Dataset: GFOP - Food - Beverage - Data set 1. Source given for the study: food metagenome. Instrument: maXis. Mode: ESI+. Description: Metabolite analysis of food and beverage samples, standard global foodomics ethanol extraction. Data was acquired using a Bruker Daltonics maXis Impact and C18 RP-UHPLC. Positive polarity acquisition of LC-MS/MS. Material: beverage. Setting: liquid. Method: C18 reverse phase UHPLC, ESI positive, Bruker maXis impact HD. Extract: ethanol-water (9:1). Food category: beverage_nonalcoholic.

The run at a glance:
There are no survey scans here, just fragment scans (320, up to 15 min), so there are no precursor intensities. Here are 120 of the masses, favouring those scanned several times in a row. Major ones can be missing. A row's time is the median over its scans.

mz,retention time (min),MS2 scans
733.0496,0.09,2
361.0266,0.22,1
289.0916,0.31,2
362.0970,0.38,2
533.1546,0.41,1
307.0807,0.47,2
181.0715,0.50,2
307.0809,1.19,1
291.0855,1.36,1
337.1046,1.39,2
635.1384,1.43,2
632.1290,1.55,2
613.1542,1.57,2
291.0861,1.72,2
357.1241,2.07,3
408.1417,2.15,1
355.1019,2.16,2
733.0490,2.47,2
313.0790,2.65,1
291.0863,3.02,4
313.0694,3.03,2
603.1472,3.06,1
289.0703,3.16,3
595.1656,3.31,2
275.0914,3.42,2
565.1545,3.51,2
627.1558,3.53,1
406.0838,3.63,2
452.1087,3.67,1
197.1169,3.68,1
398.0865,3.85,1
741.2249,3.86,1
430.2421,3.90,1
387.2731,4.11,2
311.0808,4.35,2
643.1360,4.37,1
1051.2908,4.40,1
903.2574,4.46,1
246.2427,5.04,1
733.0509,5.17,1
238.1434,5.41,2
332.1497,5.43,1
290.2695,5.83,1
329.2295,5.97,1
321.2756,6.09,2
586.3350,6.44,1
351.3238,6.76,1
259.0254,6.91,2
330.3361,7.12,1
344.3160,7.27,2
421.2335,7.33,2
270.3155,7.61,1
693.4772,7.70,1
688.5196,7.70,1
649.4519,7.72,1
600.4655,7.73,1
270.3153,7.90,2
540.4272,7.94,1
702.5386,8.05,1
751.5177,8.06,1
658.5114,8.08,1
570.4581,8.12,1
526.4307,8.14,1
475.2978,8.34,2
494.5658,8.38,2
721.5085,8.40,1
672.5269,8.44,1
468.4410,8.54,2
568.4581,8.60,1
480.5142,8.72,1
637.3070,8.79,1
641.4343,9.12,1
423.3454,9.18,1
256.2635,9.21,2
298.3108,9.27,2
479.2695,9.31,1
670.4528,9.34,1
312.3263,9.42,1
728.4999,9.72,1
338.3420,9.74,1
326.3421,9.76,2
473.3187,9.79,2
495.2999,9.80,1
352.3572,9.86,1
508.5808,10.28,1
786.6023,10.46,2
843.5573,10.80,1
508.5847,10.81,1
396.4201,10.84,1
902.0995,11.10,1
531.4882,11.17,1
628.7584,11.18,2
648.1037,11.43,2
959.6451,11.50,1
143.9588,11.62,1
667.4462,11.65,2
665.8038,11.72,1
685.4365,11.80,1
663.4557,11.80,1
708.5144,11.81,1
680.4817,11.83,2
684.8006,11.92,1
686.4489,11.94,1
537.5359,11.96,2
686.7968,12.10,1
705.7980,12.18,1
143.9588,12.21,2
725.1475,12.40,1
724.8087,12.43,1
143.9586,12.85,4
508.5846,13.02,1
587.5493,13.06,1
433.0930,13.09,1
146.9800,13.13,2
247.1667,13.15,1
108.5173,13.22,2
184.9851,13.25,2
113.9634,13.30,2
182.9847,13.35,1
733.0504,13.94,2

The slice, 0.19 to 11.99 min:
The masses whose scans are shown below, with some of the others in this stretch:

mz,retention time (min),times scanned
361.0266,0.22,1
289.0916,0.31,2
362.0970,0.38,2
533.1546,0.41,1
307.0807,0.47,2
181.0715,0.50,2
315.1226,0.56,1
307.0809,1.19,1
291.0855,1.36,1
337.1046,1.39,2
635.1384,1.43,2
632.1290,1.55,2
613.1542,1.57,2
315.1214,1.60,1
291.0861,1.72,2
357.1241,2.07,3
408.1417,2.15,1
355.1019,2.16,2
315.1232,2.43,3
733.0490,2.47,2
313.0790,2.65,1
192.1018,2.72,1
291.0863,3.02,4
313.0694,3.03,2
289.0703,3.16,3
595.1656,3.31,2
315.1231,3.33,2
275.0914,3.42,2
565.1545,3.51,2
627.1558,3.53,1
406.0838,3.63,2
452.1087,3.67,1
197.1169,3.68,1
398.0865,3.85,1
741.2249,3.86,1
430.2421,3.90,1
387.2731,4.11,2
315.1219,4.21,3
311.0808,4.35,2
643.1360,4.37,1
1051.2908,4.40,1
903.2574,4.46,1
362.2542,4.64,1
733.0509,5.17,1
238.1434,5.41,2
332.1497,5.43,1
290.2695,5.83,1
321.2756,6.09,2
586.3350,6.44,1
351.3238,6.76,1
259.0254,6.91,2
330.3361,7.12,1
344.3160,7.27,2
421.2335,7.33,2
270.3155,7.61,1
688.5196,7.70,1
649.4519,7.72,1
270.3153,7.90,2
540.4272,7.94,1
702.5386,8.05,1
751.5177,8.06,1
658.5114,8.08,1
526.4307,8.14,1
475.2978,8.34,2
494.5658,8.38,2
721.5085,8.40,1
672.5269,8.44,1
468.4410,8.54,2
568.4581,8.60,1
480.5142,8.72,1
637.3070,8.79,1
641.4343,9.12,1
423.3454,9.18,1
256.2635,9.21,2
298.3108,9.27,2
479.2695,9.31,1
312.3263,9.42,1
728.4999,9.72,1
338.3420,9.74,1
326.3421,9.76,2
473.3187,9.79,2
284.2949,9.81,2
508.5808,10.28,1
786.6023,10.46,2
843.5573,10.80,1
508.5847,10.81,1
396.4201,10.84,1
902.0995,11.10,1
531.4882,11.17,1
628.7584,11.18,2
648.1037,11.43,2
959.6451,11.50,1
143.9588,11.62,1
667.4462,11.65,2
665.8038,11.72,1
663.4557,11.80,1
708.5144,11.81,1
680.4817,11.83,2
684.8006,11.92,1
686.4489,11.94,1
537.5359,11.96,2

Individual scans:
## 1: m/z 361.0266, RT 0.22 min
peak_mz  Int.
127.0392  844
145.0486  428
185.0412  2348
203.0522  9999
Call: Reads as inorganic or metal-containing ion. This scan alone may not settle the call. (p = 0.76)

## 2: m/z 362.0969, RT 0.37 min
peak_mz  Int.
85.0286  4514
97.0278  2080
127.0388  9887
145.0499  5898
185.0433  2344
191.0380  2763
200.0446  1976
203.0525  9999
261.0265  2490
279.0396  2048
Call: Neutral losses: C6H10O5 to 200.0446. Small ions: 85.0286 C4H5O2+. No confident formula. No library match.

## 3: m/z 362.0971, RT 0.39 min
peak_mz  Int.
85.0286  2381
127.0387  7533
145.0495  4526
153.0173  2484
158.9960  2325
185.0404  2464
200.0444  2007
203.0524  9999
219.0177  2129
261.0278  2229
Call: Neutral losses: C6H10O5 to 200.0444. Small ions: 85.0286 C4H5O2+. No confident formula. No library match.

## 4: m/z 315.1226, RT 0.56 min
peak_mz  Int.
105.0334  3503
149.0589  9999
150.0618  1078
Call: [M+H]+ of C18H18O5; probably Diethylene glycol dibenzoate, O=C(OCCOCCOC(=O)c1ccccc1)c1ccccc1 or a near isomer. (p = 0.88).
Annotated peaks: 149.0589: C9H9O2+ loss of C9H10O3; 105.0334: C7H5O+
Structure candidates for C18H18O5 [M+H]+, most likely first: Diethylene glycol dibenzoate, O=C(OCCOCCOC(=O)c1ccccc1)c1ccccc1 (42%); something else (58%)

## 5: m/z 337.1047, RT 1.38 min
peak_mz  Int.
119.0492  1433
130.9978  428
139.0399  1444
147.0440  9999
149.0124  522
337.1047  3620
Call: Likely Diethylene glycol dibenzoate, O=C(OCCOCCOC(=O)c1ccccc1)c1ccccc1 (C18H18O5, [M+Na]+). This ion alone may not settle the call. (p = 0.77).
Annotated peaks: 337.1047: precursor; 147.0440: C9H7O2+ loss of C9H11NaO3; 139.0399: C7H7O3+ loss of C11H11NaO2; 130.9978: C4H3O5+; 119.0492: C8H7O+

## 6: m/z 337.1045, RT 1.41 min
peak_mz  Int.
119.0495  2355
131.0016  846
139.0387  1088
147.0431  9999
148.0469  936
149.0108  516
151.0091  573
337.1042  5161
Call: Likely Diethylene glycol dibenzoate, O=C(OCCOCCOC(=O)c1ccccc1)c1ccccc1 (C18H18O5, [M+Na]+). This ion alone may not settle the call. (p = 0.77).
Annotated peaks: 337.1042: precursor; 147.0431: C9H7O2+ loss of C9H11NaO3; 139.0387: C7H7O3+ loss of C11H11NaO2; 119.0495: C8H7O+

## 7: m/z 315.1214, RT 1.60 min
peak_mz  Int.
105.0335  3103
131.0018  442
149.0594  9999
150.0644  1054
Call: [M+H]+ of C18H18O5; probably Diethylene glycol dibenzoate, O=C(OCCOCCOC(=O)c1ccccc1)c1ccccc1 or a near isomer. (p = 0.89).
Annotated peaks: 149.0594: C9H9O2+ loss of C9H10O3; 105.0335: C7H5O+
Structure candidates for C18H18O5 [M+H]+, most likely first: Diethylene glycol dibenzoate, O=C(OCCOCCOC(=O)c1ccccc1)c1ccccc1 (42%); something else (58%)

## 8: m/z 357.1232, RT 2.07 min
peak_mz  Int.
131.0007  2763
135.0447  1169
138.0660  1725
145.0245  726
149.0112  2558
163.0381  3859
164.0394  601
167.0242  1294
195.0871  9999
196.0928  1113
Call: Candidate ion formulas, none certain: C14H21N4O5S+, score 0.10. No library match.

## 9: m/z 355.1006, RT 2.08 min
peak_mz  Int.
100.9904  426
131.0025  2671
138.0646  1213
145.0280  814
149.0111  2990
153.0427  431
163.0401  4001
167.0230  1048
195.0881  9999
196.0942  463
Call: Ion formula C16H19O9+; adduct and structure open. This scan alone may not settle the call.

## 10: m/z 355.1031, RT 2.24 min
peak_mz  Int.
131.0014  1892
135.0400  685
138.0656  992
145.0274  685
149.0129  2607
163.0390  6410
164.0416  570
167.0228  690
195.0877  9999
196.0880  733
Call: Ion formula C16H19O9+; adduct and structure open. This scan alone may not settle the call.

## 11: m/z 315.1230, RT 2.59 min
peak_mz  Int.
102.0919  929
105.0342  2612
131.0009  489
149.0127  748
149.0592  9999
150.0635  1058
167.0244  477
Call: [M+H]+ of C18H18O5; probably Diethylene glycol dibenzoate, O=C(OCCOCCOC(=O)c1ccccc1)c1ccccc1 or a near isomer. (p = 0.88).
Annotated peaks: 149.0592: C9H9O2+ loss of C9H10O3; 105.0342: C7H5O+
Structure candidates for C18H18O5 [M+H]+, most likely first: Diethylene glycol dibenzoate, O=C(OCCOCCOC(=O)c1ccccc1)c1ccccc1 (42%); something else (58%)

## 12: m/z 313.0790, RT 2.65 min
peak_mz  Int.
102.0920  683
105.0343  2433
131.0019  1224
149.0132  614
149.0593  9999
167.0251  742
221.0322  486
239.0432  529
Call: Candidate ion formulas, none certain: C14H12F3N2O3+, score 0.87. The first would be C14H11F3N2O3 as [M+H]+. If C14H12F3N2O3+: assigned ions: 239.0432 C11H6F3N2O+, 221.0322 C11H4F3N2+. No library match.

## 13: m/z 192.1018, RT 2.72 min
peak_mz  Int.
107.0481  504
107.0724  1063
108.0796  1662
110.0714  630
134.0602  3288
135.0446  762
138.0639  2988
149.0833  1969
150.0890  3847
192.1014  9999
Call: Ion formula C11H14NO2+; adduct and structure open. (p = 1.00). Likely class: Pyridines and derivatives.
Annotated peaks: 192.1014: precursor; 135.0446: C8H7O2+ loss of C3H7N; 134.0602: C8H8NO+ loss of C3H6O; 108.0796: C7H10N+ loss of C4H4O2; 107.0481: C7H7O+ loss of C4H7NO

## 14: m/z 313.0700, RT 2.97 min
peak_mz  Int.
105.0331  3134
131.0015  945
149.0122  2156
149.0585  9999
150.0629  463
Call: Likely epicatechin, Oc1cc(O)c2c(c1)OC(c1ccc(O)c(O)c1)C(O)C2 (C15H14O6, [M+Na]+). (p = 0.77). Likely class: Flavonoids. This ion alone may not settle the call.
Annotated peaks: 149.0585: C9H9O2+ loss of C6H5NaO4; 105.0331: C7H5O+

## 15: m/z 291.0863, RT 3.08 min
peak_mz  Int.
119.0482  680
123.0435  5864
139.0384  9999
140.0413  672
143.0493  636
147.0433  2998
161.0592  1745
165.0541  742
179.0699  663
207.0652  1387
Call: Appears at about the same time as scan 14, and the two masses fit one molecule, C15H14O6, as [M+Na]+ there and [M+H]+ here. [M+H]+, C15H14O6, Oc1cc(O)c2c(c1)OC(c1ccc(O)c(O)c1)C(O)C2, epicatechin [level 2] Alternative with the same formula: 3`,4,4`,5,7-Pentahydroxyflavan (Oc1cc(O)c2c(c1)OC(c1ccc(O)c(O)c1)CC2O). Compound class: Phenylpropanoids and polyketides > Flavonoids.
Annotated peaks: 207.0652: C11H11O4+ loss of C4H4O2; 179.0699: C10H11O3+ loss of C5H4O3; 165.0541: C9H9O3+ loss of C6H6O3; 161.0592: C10H9O2+ loss of C5H6O4; 147.0433: C9H7O2+ loss of C6H8O4; 143.0493: C10H7O+ loss of C5H8O5; 139.0384: C7H7O3+ loss of C8H8O3; 123.0435: C7H7O2+ loss of C8H8O4; 119.0482: C8H7O+ loss of C7H8O5

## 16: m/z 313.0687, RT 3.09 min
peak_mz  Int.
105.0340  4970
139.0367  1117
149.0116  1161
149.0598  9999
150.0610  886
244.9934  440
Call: Likely epicatechin, Oc1cc(O)c2c(c1)OC(c1ccc(O)c(O)c1)C(O)C2 (C15H14O6, [M+Na]+). (p = 0.78). Likely class: Flavonoids. This ion alone may not settle the call.
Annotated peaks: 149.0598: C9H9O2+ loss of C6H5NaO4; 139.0367: C5H8NaO3+ loss of C10H6O3; 105.0340: C7H5O+

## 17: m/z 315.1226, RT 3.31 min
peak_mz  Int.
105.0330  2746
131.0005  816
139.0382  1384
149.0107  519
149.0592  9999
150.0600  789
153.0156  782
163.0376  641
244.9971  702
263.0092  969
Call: Likely Diethylene glycol dibenzoate, O=C(OCCOCCOC(=O)c1ccccc1)c1ccccc1 (C18H18O5, [M+H]+). This scan alone may not settle the call. (p = 0.77).
Annotated peaks: 163.0376: C9H7O3+ loss of C9H12O2; 149.0592: C9H9O2+ (piece *CCOC(=O)c1ccccc1); 139.0382: C7H7O3+ loss of C11H12O2; 105.0330: C7H5O+ benzoyl
Structure candidates for C18H18O5 [M+H]+, most likely first: Diethylene glycol dibenzoate, O=C(OCCOCCOC(=O)c1ccccc1)c1ccccc1 (77%); something else (23%)

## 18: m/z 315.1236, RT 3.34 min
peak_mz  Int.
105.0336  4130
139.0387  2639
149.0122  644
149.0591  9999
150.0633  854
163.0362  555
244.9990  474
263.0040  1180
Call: [M+H]+ of C18H18O5; probably Diethylene glycol dibenzoate, O=C(OCCOCCOC(=O)c1ccccc1)c1ccccc1 or a near isomer. (p = 0.85).
Annotated peaks: 149.0591: C9H9O2+ loss of C9H10O3; 139.0387: C7H7O3+ loss of C11H12O2; 105.0336: C7H5O+
Structure candidates for C18H18O5 [M+H]+, most likely first: Diethylene glycol dibenzoate, O=C(OCCOCCOC(=O)c1ccccc1)c1ccccc1 (40%); something else (60%)

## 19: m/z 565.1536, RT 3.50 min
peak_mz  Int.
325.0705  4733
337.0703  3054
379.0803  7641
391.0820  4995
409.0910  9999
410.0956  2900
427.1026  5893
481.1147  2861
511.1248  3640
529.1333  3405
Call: Ion formula C26H29O14+; adduct and structure open. (p = 1.00). Likely class: Flavonoids.
Annotated peaks: 529.1333: C26H25O12+ loss of 2 H2O; 511.1248: C26H23O11+ loss of 3 H2O; 481.1147: C25H21O10+; 427.1026: C22H19O9+ loss of C4H10O5; 337.0703: C19H13O6+; 325.0705: C18H13O6+

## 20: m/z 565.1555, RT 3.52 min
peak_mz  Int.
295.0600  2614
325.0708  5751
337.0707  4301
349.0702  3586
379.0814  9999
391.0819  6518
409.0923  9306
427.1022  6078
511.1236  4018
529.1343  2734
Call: Ion formula C26H29O14+; adduct and structure open. (p = 1.00). Likely class: Flavonoids.
Annotated peaks: 529.1343: C26H25O12+ loss of 2 H2O; 511.1236: C26H23O11+ loss of 3 H2O; 427.1022: C22H19O9+ loss of C4H10O5; 337.0707: C19H13O6+; 325.0708: C18H13O6+; 295.0600: C17H11O5+

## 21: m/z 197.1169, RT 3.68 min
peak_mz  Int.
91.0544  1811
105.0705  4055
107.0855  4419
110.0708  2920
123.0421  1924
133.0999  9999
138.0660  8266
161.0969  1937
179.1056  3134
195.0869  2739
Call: [M+H]+ of C11H16O3; best candidate, uncertain: Loliolide, CC1(C)CC(O)CC2(C)OC(=O)C=C12. (p = 0.65).
Annotated peaks: 179.1056: C11H15O2+ loss of H2O; 161.0969: C11H13O+ loss of 2 H2O; 133.0999: C10H13+ loss of CH2O2 + H2O; 107.0855: C8H11+ loss of C3H6O3; 105.0705: C8H9+ loss of C3H8O3; 91.0544: C7H7+ loss of C4H10O3
Structure candidates for C11H16O3 [M+H]+, most likely first: Loliolide, CC1(C)CC(O)CC2(C)OC(=O)C=C12 (65%); CC1(C)CC2=CC(=O)OC2C(C)(O)C1 (6%); something else (29%)

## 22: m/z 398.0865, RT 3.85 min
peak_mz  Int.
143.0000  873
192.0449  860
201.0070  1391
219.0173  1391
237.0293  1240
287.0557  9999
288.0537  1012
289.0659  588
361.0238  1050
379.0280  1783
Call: Candidate ion formulas, none certain: C17H16F3N3O3P+, score 0.18. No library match.

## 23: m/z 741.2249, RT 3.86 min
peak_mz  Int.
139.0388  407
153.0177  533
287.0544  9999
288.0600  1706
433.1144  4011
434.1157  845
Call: C33H41O19+; most likely C33H40O19 as [M+H]+. No structure assigned. (p = 0.99). Likely class: Flavonoids.
Annotated peaks: 433.1144: C21H21O10+; 287.0544: C15H11O6+; 153.0177: C7H5O4+; 139.0388: C7H7O3+
Structure candidates for C33H40O19 [M+H]+, most likely first: CC1OC(Oc2cc(O)c3c(=O)c(OC4OC(C)C(O)C(O)C4OC4OC(CO)C(O)C(O)C4O)c(-c4ccc(O)cc4)oc3c2)C(O)C(O)C1O (13%); CC1OC(Oc2cc(O)c3c(=O)c(OC4OC(C)C(OC5OC(CO)C(O)C(O)C5O)C(O)C4O)c(-c4ccc(O)cc4)oc3c2)C(O)C(O)C1O (13%); Kaempferol-3-Glucoside-2''-Rhamnoside-7-Rhamnoside, CC1OC(Oc2cc(O)c3c(=O)c(OC4OC(CO)C(O)C(O)C4OC4OC(C)C(O)C(O)C4O)c(-c4ccc(O)cc4)oc3c2)C(O)C(O)C1O (8%); CC1OC(Oc2c(-c3ccc(O)cc3)oc3cc(OC4OC(CO)C(O)C(O)C4OC4OC(C)C(O)C(O)C4O)cc(O)c3c2=O)C(O)C(O)C1O (8%); something else (58%)

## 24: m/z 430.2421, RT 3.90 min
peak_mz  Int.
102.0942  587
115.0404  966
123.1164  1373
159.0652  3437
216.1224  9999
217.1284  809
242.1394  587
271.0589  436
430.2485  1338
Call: Likely COC(=O)CCC(=O)OCCN1C(C)(C)CC(OC(=O)CCC(=O)OC)CC1(C)C (C21H35NO8, [M+H]+). (p = 0.78). Likely class: Carboxylic acids and derivatives.
Annotated peaks: 242.1394: C12H20NO4+ loss of C9H16O4; 216.1224: C10H18NO4+; 159.0652: C7H11O4+ (piece *CCOC(=O)CCC(=O)OC); 123.1164: C9H15+
Structure candidates for C21H35NO8 [M+H]+, most likely first: COC(=O)CCC(=O)OCCN1C(C)(C)CC(OC(=O)CCC(=O)OC)CC1(C)C (78%); something else (22%)

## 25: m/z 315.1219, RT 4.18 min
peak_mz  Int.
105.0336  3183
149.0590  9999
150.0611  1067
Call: [M+H]+ of C18H18O5; probably Diethylene glycol dibenzoate, O=C(OCCOCCOC(=O)c1ccccc1)c1ccccc1 or a near isomer. (p = 0.89).
Annotated peaks: 149.0590: C9H9O2+ loss of C9H10O3; 105.0336: C7H5O+
Structure candidates for C18H18O5 [M+H]+, most likely first: Diethylene glycol dibenzoate, O=C(OCCOCCOC(=O)c1ccccc1)c1ccccc1 (42%); something else (58%)

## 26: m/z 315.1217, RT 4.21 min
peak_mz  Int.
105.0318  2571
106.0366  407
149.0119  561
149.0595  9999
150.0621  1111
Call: Likely Diethylene glycol dibenzoate, O=C(OCCOCCOC(=O)c1ccccc1)c1ccccc1 (C18H18O5, [M+H]+). This scan alone may not settle the call. (p = 0.77).
Annotated peaks: 149.0595: C9H9O2+ (piece *CCOC(=O)c1ccccc1)
Structure candidates for C18H18O5 [M+H]+, most likely first: Diethylene glycol dibenzoate, O=C(OCCOCCOC(=O)c1ccccc1)c1ccccc1 (77%); something else (23%)

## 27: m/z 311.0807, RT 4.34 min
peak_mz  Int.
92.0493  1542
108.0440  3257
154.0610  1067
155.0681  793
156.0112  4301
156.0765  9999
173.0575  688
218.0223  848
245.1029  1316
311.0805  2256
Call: Likely Sulfadimethoxine, COc1cc(NS(=O)(=O)c2ccc(N)cc2)nc(OC)n1 (C12H14N4O4S, [M+H]+). (p = 0.79). Likely class: Benzene and substituted derivatives.
Annotated peaks: 311.0805: precursor; 245.1029: C12H13N4O2+ loss of H2O2S; 218.0223: C6H8N3O4S+ (piece *S(=O)(=O)Nc1cc(OC)nc(OC)n1); 156.0765: C6H10N3O2+ (piece *Nc1cc(OC)nc(OC)n1); 156.0112: C6H6NO2S+ (piece *S(=O)(=O)c1ccc(N)cc1); 154.0610: C6H8N3O2+ (piece *Nc1cc(OC)nc(OC)n1); 108.0440: C6H6NO+; 92.0493: C6H6N+ (piece *c1ccc(N)cc1)
Structure candidates for C12H14N4O4S [M+H]+, most likely first: Sulfadimethoxine, COc1cc(NS(=O)(=O)c2ccc(N)cc2)nc(OC)n1 (79%); sulphamoprine, COc1cc(OC)nc(NS(=O)(=O)c2ccc(N)cc2)n1 (9%); Sulfadoxine, COc1ncnc(NS(=O)(=O)c2ccc(N)cc2)c1OC (5%); something else (7%)

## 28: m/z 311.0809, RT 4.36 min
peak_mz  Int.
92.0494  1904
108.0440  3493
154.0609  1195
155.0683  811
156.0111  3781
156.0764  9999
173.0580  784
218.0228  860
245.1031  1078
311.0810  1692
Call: Likely Sulfadimethoxine, COc1cc(NS(=O)(=O)c2ccc(N)cc2)nc(OC)n1 (C12H14N4O4S, [M+H]+). (p = 0.79). Likely class: Benzene and substituted derivatives.
Annotated peaks: 311.0810: precursor; 245.1031: C12H13N4O2+ loss of H2O2S; 218.0228: C6H8N3O4S+ (piece *S(=O)(=O)Nc1cc(OC)nc(OC)n1); 156.0764: C6H10N3O2+ (piece *Nc1cc(OC)nc(OC)n1); 156.0111: C6H6NO2S+ (piece *S(=O)(=O)c1ccc(N)cc1); 154.0609: C6H8N3O2+ (piece *Nc1cc(OC)nc(OC)n1); 108.0440: C6H6NO+; 92.0494: C6H6N+ (piece *c1ccc(N)cc1)
Structure candidates for C12H14N4O4S [M+H]+, most likely first: Sulfadimethoxine, COc1cc(NS(=O)(=O)c2ccc(N)cc2)nc(OC)n1 (79%); sulphamoprine, COc1cc(OC)nc(NS(=O)(=O)c2ccc(N)cc2)n1 (9%); Sulfadoxine, COc1ncnc(NS(=O)(=O)c2ccc(N)cc2)c1OC (5%); something else (7%)

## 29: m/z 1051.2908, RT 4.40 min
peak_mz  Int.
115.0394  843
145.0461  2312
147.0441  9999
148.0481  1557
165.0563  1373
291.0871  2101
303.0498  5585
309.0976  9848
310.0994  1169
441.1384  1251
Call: C47H55O27+; most likely C47H54O27 as [M+H]+. No structure assigned. (p = 0.96). Likely class: Flavonoids.
Annotated peaks: 441.1384: C20H25O11+; 309.0976: C15H17O7+; 303.0498: C15H11O7+; 291.0871: C15H15O6+; 147.0441: C9H7O2+; 115.0394: C5H7O3+
Structure candidates for C47H54O27 [M+H]+, most likely first: Camelliquercetiside A, CC1OC(OCC2OC(Oc3c(-c4ccc(O)c(O)c4)oc4cc(O)cc(O)c4c3=O)C(OC(=O)C=Cc3ccc(O)cc3)C(OC3OCC(O)C(O)C3O)C2O)C(O)C(OC2OC(CO)C(O)C(O)C2O)C1O (11%); something else (89%)

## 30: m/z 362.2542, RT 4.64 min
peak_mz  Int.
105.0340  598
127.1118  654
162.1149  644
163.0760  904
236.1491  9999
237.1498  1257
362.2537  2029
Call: Candidate ion formulas, none certain: C18H36NO6+, score 0.55. If C18H36NO6+: fragments: 236.1491 C10H22NO5+, 163.0760 C10H11O2+, 127.1118 C8H15O+, 105.0340 C7H5O+. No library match.

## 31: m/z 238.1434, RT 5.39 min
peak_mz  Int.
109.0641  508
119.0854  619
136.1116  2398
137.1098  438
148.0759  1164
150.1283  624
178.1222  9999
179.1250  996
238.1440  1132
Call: C13H20NO3+; most likely C13H19NO3 as [M+H]+. No structure assigned. (p = 0.88).
Annotated peaks: 238.1440: precursor; 178.1222: C11H16NO+ loss of C2H4O2; 150.1283: C10H16N+ loss of C3H4O3; 148.0759: C9H10NO+ loss of C4H10O2; 136.1116: C9H14N+ loss of C4H6O3; 119.0854: C9H11+ loss of C4H9NO3; 109.0641: C7H9O+ loss of C6H11NO2

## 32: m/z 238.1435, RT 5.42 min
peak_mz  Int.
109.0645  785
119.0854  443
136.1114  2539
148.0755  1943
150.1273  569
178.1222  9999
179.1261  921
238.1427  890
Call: C13H20NO3+; most likely C13H19NO3 as [M+H]+. No structure assigned. (p = 0.86).
Annotated peaks: 238.1427: precursor; 178.1222: C11H16NO+ loss of C2H4O2; 150.1273: C10H16N+ loss of C3H4O3; 148.0755: C9H10NO+ loss of C4H10O2; 136.1114: C9H14N+ loss of C4H6O3; 119.0854: C9H11+ loss of C4H9NO3; 109.0645: C7H9O+ loss of C6H11NO2

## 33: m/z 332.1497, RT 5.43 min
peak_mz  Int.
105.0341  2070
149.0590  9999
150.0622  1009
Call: [M+NH4]+ of C18H18O5; probably Diethylene glycol dibenzoate, O=C(OCCOCCOC(=O)c1ccccc1)c1ccccc1 or a near isomer. (p = 0.89). Likely class: Benzene and substituted derivatives.
Annotated peaks: 149.0590: C9H9O2+ loss of C9H13NO3; 105.0341: C7H5O+
Structure candidates for C18H18O5 [M+NH4]+, most likely first: Diethylene glycol dibenzoate, O=C(OCCOCCOC(=O)c1ccccc1)c1ccccc1 (49%); something else (51%)

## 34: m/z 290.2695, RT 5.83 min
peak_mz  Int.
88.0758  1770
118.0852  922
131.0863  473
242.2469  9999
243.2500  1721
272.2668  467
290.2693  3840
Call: Tentative composition C16H36NO3+. (p = 0.50).
Annotated peaks: 290.2693: precursor; 242.2469: C15H32NO+ loss of CH4O2; 118.0852: C5H12NO2+ loss of C11H24O; 88.0758: C4H10NO+
Structure candidates for C16H36NO3 [M]+, most likely first: dodecyl-hydroxy-bis(2-hydroxyethyl)azanium, CCCCCCCCCCCC[N+](O)(CCO)CCO (43%); something else (57%)

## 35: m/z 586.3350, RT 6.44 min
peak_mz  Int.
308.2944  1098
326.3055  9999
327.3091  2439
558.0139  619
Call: Tentatively the lipid PI-Cer 20:0;O2 (C26H52NO11P, [M+H]+). (p = 0.92).
Annotated peaks: 326.3055: C20H40NO2+; 308.2944: C20H38NO+

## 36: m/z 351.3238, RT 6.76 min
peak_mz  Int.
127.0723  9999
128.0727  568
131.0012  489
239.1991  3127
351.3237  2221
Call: C19H39N6+; most likely C19H38N6 as [M+H]+. No structure assigned. (p = 0.84). Likely class: Triazines.
Annotated peaks: 351.3237: precursor; 239.1991: C11H23N6+ loss of C8H16
Structure candidates for C19H38N6 [M+H]+, most likely first: CC(C)(C)CC(C)(C)Nc1nc(N)nc(NC(C)(C)CC(C)(C)C)n1 (in silico) (15%); CCC(C)(C)C(C)(C)N(c1nc(N)nc(N)n1)C(C)(C)C(C)(C)CC (6%); something else (79%)

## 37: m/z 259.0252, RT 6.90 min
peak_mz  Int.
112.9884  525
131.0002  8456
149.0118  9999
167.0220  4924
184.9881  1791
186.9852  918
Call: Reads as metal adduct ion. (p = 0.82)

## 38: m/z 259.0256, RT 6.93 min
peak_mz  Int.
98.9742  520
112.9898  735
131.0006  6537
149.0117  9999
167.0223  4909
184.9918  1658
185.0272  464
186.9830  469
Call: Reads as metal adduct ion. (p = 0.82)

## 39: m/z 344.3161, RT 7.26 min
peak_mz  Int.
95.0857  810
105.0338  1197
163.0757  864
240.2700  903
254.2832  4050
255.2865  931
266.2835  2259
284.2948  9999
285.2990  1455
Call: Tentatively the lipid Cer 20:0;O2 (C20H41NO3, [M+H]+). (p = 0.62).
Annotated peaks: 284.2948: C18H38NO+ loss of C2H4O2; 266.2835: C18H36N+ loss of C2H6O3; 254.2832: C17H36N+ loss of C3H6O3; 240.2700: C16H34N+ loss of C4H8O3; 95.0857: C7H11+

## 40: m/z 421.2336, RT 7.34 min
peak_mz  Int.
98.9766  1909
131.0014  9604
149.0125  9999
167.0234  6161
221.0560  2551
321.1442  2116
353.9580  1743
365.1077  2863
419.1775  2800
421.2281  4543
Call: Likely Tri(butoxyethyl)phosphate, CCCCOCCOP(=O)(OCCOCCCC)OCCOCCCC (C18H39O7P, [M+Na]+). (p = 0.84).
Annotated peaks: 421.2281: precursor; 321.1442: C12H27NaO6P+ loss of C6H12O
Structure candidates for C18H39O7P [M+Na]+, most likely first: Tri(butoxyethyl)phosphate, CCCCOCCOP(=O)(OCCOCCCC)OCCOCCCC (84%); something else (16%)

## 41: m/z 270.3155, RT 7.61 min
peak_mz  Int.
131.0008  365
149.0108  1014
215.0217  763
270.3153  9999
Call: Tentative composition C18H40N+.

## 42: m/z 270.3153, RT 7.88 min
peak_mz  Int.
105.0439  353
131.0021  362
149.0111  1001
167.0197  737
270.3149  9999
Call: Ion formula C18H40N+; adduct and structure open.

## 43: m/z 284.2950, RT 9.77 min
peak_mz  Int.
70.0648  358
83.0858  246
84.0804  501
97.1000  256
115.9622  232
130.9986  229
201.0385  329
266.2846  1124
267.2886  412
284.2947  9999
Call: C18H38NO+; most likely C18H37NO as [M+H]+. No structure assigned. (p = 0.86).
Annotated peaks: 284.2947: precursor; 266.2846: C18H36N+ loss of H2O; 97.1000: C7H13+ loss of C11H25NO; 84.0804: C5H10N+; 83.0858: C6H11+; 70.0648: C4H8N+

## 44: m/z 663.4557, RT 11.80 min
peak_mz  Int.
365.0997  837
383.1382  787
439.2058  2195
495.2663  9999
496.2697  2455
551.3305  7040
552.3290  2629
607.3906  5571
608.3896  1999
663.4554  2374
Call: Level 2: Tris(2,4-di-tert-butylphenyl)phosphate | C42H63O4P | [M+H]+ | CC(C)(C)c1ccc(OP(=O)(Oc2ccc(C(C)(C)C)cc2C(C)(C)C)Oc2ccc(C(C)(C)C)cc2C(C)(C)C)c(C(C)(C)C)c1. Class: Organic acids and derivatives / Organic phosphoric acids and derivatives.
Annotated peaks: 663.4554: precursor; 607.3906: C38H56O4P+ loss of C4H8; 551.3305: C34H48O4P+ loss of C8H16; 495.2663: C30H40O4P+ loss of C12H24; 439.2058: C26H32O4P+; 383.1382: C22H24O4P+

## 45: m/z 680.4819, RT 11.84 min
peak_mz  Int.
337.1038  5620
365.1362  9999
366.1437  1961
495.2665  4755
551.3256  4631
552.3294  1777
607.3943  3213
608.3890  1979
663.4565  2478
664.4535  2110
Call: Elutes with scan 44, and the two masses fit one molecule, C42H63O4P, as [M+H]+ there and [M+NH4]+ here. So this ion is probably C42H67NO4P+.

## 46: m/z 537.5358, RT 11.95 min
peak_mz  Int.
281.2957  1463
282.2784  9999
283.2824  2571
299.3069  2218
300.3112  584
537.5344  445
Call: Tentatively N-[2-(hexadecanoylamino)ethyl]hexadecanamide, CCCCCCCCCCCCCCCC(=O)NCCNC(=O)CCCCCCCCCCCCCCC or a related isomer (C34H68N2O2, [M+H]+). (p = 0.68). Likely class: Fatty Acyls.
Annotated peaks: 537.5344: precursor; 299.3069: C18H39N2O+; 282.2784: C18H36NO+; 281.2957: C18H37N2+

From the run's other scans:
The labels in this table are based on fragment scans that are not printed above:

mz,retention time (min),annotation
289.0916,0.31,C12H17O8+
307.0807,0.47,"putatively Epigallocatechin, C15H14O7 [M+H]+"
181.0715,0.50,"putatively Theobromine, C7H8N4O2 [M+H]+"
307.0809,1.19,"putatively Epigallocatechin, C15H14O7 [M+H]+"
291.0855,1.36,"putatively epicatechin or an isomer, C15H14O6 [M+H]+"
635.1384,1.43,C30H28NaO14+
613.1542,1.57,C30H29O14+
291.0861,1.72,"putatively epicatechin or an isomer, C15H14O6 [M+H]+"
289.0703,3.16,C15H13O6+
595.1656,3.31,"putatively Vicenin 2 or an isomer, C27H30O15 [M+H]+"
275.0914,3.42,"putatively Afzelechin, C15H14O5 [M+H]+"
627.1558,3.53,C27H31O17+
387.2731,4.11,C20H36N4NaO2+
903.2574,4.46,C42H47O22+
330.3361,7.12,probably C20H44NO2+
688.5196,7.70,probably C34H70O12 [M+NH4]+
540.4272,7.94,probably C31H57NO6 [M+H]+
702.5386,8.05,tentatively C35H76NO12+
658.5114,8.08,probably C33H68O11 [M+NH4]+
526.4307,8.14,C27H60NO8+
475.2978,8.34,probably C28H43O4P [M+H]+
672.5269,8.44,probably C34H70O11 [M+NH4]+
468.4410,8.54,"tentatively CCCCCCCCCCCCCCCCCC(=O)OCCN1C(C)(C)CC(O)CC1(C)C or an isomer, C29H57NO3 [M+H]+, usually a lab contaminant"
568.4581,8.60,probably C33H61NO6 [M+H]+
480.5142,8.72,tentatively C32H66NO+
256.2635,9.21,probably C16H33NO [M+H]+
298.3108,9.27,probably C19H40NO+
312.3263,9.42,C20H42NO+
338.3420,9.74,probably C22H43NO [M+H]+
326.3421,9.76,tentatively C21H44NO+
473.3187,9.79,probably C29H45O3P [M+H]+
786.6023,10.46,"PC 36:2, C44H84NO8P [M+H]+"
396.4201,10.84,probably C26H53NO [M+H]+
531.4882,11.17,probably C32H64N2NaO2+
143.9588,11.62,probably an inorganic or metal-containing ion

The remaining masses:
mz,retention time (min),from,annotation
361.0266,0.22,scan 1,probably an inorganic or metal-containing ion
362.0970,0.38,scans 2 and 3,no label
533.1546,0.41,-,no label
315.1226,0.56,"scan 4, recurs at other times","likely Diethylene glycol dibenzoate or an isomer, C18H18O5 [M+H]+, usually a lab contaminant (perhaps background, or a peak's tail)"
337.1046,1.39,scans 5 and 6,"likely Diethylene glycol dibenzoate, C18H18O5 [M+Na]+, usually a lab contaminant"
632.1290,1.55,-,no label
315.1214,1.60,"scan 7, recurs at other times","likely Diethylene glycol dibenzoate or an isomer, C18H18O5 [M+H]+, usually a lab contaminant (perhaps background, or a peak's tail)"
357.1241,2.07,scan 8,no label
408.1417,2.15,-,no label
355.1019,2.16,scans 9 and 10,probably C16H19O9+
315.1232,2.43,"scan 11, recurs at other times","likely Diethylene glycol dibenzoate or an isomer, C18H18O5 [M+H]+, usually a lab contaminant (perhaps background, or a peak's tail)"
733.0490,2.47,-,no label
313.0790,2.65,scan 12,no label
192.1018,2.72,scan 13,C11H14NO2+
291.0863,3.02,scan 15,"putatively epicatechin or an isomer, C15H14O6 [M+H]+"
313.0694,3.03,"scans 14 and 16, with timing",probably [M+Na]+ of the molecule that gives 291.0863 (putatively epicatechin or an isomer)
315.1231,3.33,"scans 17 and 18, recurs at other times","likely Diethylene glycol dibenzoate, C18H18O5 [M+H]+, usually a lab contaminant (perhaps background, or a peak's tail)"
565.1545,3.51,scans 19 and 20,C26H29O14+
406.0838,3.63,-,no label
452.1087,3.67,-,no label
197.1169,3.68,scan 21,"tentatively Loliolide, C11H16O3 [M+H]+"
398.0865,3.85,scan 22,no label
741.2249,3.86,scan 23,probably C33H40O19 [M+H]+
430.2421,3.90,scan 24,"likely COC(=O)CCC(=O)OCCN1C(C)(C)CC(OC(=O)CCC(=O)OC)CC1(C)C, C21H35NO8 [M+H]+, usually a lab contaminant"
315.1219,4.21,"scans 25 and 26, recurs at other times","likely Diethylene glycol dibenzoate or an isomer, C18H18O5 [M+H]+, usually a lab contaminant (perhaps background, or a peak's tail)"
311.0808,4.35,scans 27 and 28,"likely Sulfadimethoxine, C12H14N4O4S [M+H]+, often an added standard"
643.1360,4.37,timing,"probably [2M+Na]+ of the molecule that gives 311.0808 (likely Sulfadimethoxine), often an added standard"
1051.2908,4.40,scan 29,probably C47H54O27 [M+H]+
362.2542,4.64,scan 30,no label
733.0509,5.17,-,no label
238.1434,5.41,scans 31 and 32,probably C13H19NO3 [M+H]+
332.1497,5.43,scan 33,"likely Diethylene glycol dibenzoate or an isomer, C18H18O5 [M+NH4]+, usually a lab contaminant"
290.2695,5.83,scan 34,tentatively C16H36NO3+
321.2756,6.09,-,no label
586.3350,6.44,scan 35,"tentatively PI-Cer 20:0;O2, C26H52NO11P [M+H]+"
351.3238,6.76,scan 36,probably C19H38N6 [M+H]+
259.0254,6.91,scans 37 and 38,probably a metal adduct ion
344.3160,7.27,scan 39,"tentatively Cer 20:0;O2, C20H41NO3 [M+H]+"
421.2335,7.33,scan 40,"likely Tri(butoxyethyl)phosphate, C18H39O7P [M+Na]+, usually a lab contaminant"
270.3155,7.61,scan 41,tentatively C18H40N+
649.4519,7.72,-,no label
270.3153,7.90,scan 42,probably C18H40N+
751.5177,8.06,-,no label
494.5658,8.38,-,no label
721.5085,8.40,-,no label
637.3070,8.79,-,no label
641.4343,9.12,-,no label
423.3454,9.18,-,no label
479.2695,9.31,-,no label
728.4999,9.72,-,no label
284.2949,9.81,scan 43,probably C18H37NO [M+H]+
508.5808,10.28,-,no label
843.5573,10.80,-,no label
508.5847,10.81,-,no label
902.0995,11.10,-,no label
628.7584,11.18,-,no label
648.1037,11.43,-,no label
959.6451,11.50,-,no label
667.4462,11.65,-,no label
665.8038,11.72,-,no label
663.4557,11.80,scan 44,"putatively Tris(2,4-di-tert-butylphenyl)phosphate, C42H63O4P [M+H]+, usually a lab contaminant"
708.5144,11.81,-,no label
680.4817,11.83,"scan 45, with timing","probably [M+NH4]+ of the molecule that gives 663.4557 (putatively Tris(2,4-di-tert-butylphenyl)phosphate), usually a lab contaminant"
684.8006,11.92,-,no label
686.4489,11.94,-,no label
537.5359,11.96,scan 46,"tentatively N-[2-(hexadecanoylamino)ethyl]hexadecanamide or an isomer, C34H68N2O2 [M+H]+, usually a lab contaminant"

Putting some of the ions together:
- At 3.02 min, 2 masses probably come from one molecule, putatively epicatechin or an isomer (C15H14O6): 291.0863 [M+H]+ and 313.0694 [M+Na]+.
- At 4.35 min, 2 masses probably come from one molecule, likely Sulfadimethoxine (C12H14N4O4S), often an added standard: 311.0808 [M+H]+ and 643.1360 [2M+Na]+.
- At 11.80 min, 2 masses probably come from one molecule, putatively Tris(2,4-di-tert-butylphenyl)phosphate (C42H63O4P), usually a lab contaminant: 663.4557 [M+H]+ and 680.4817 [M+NH4]+.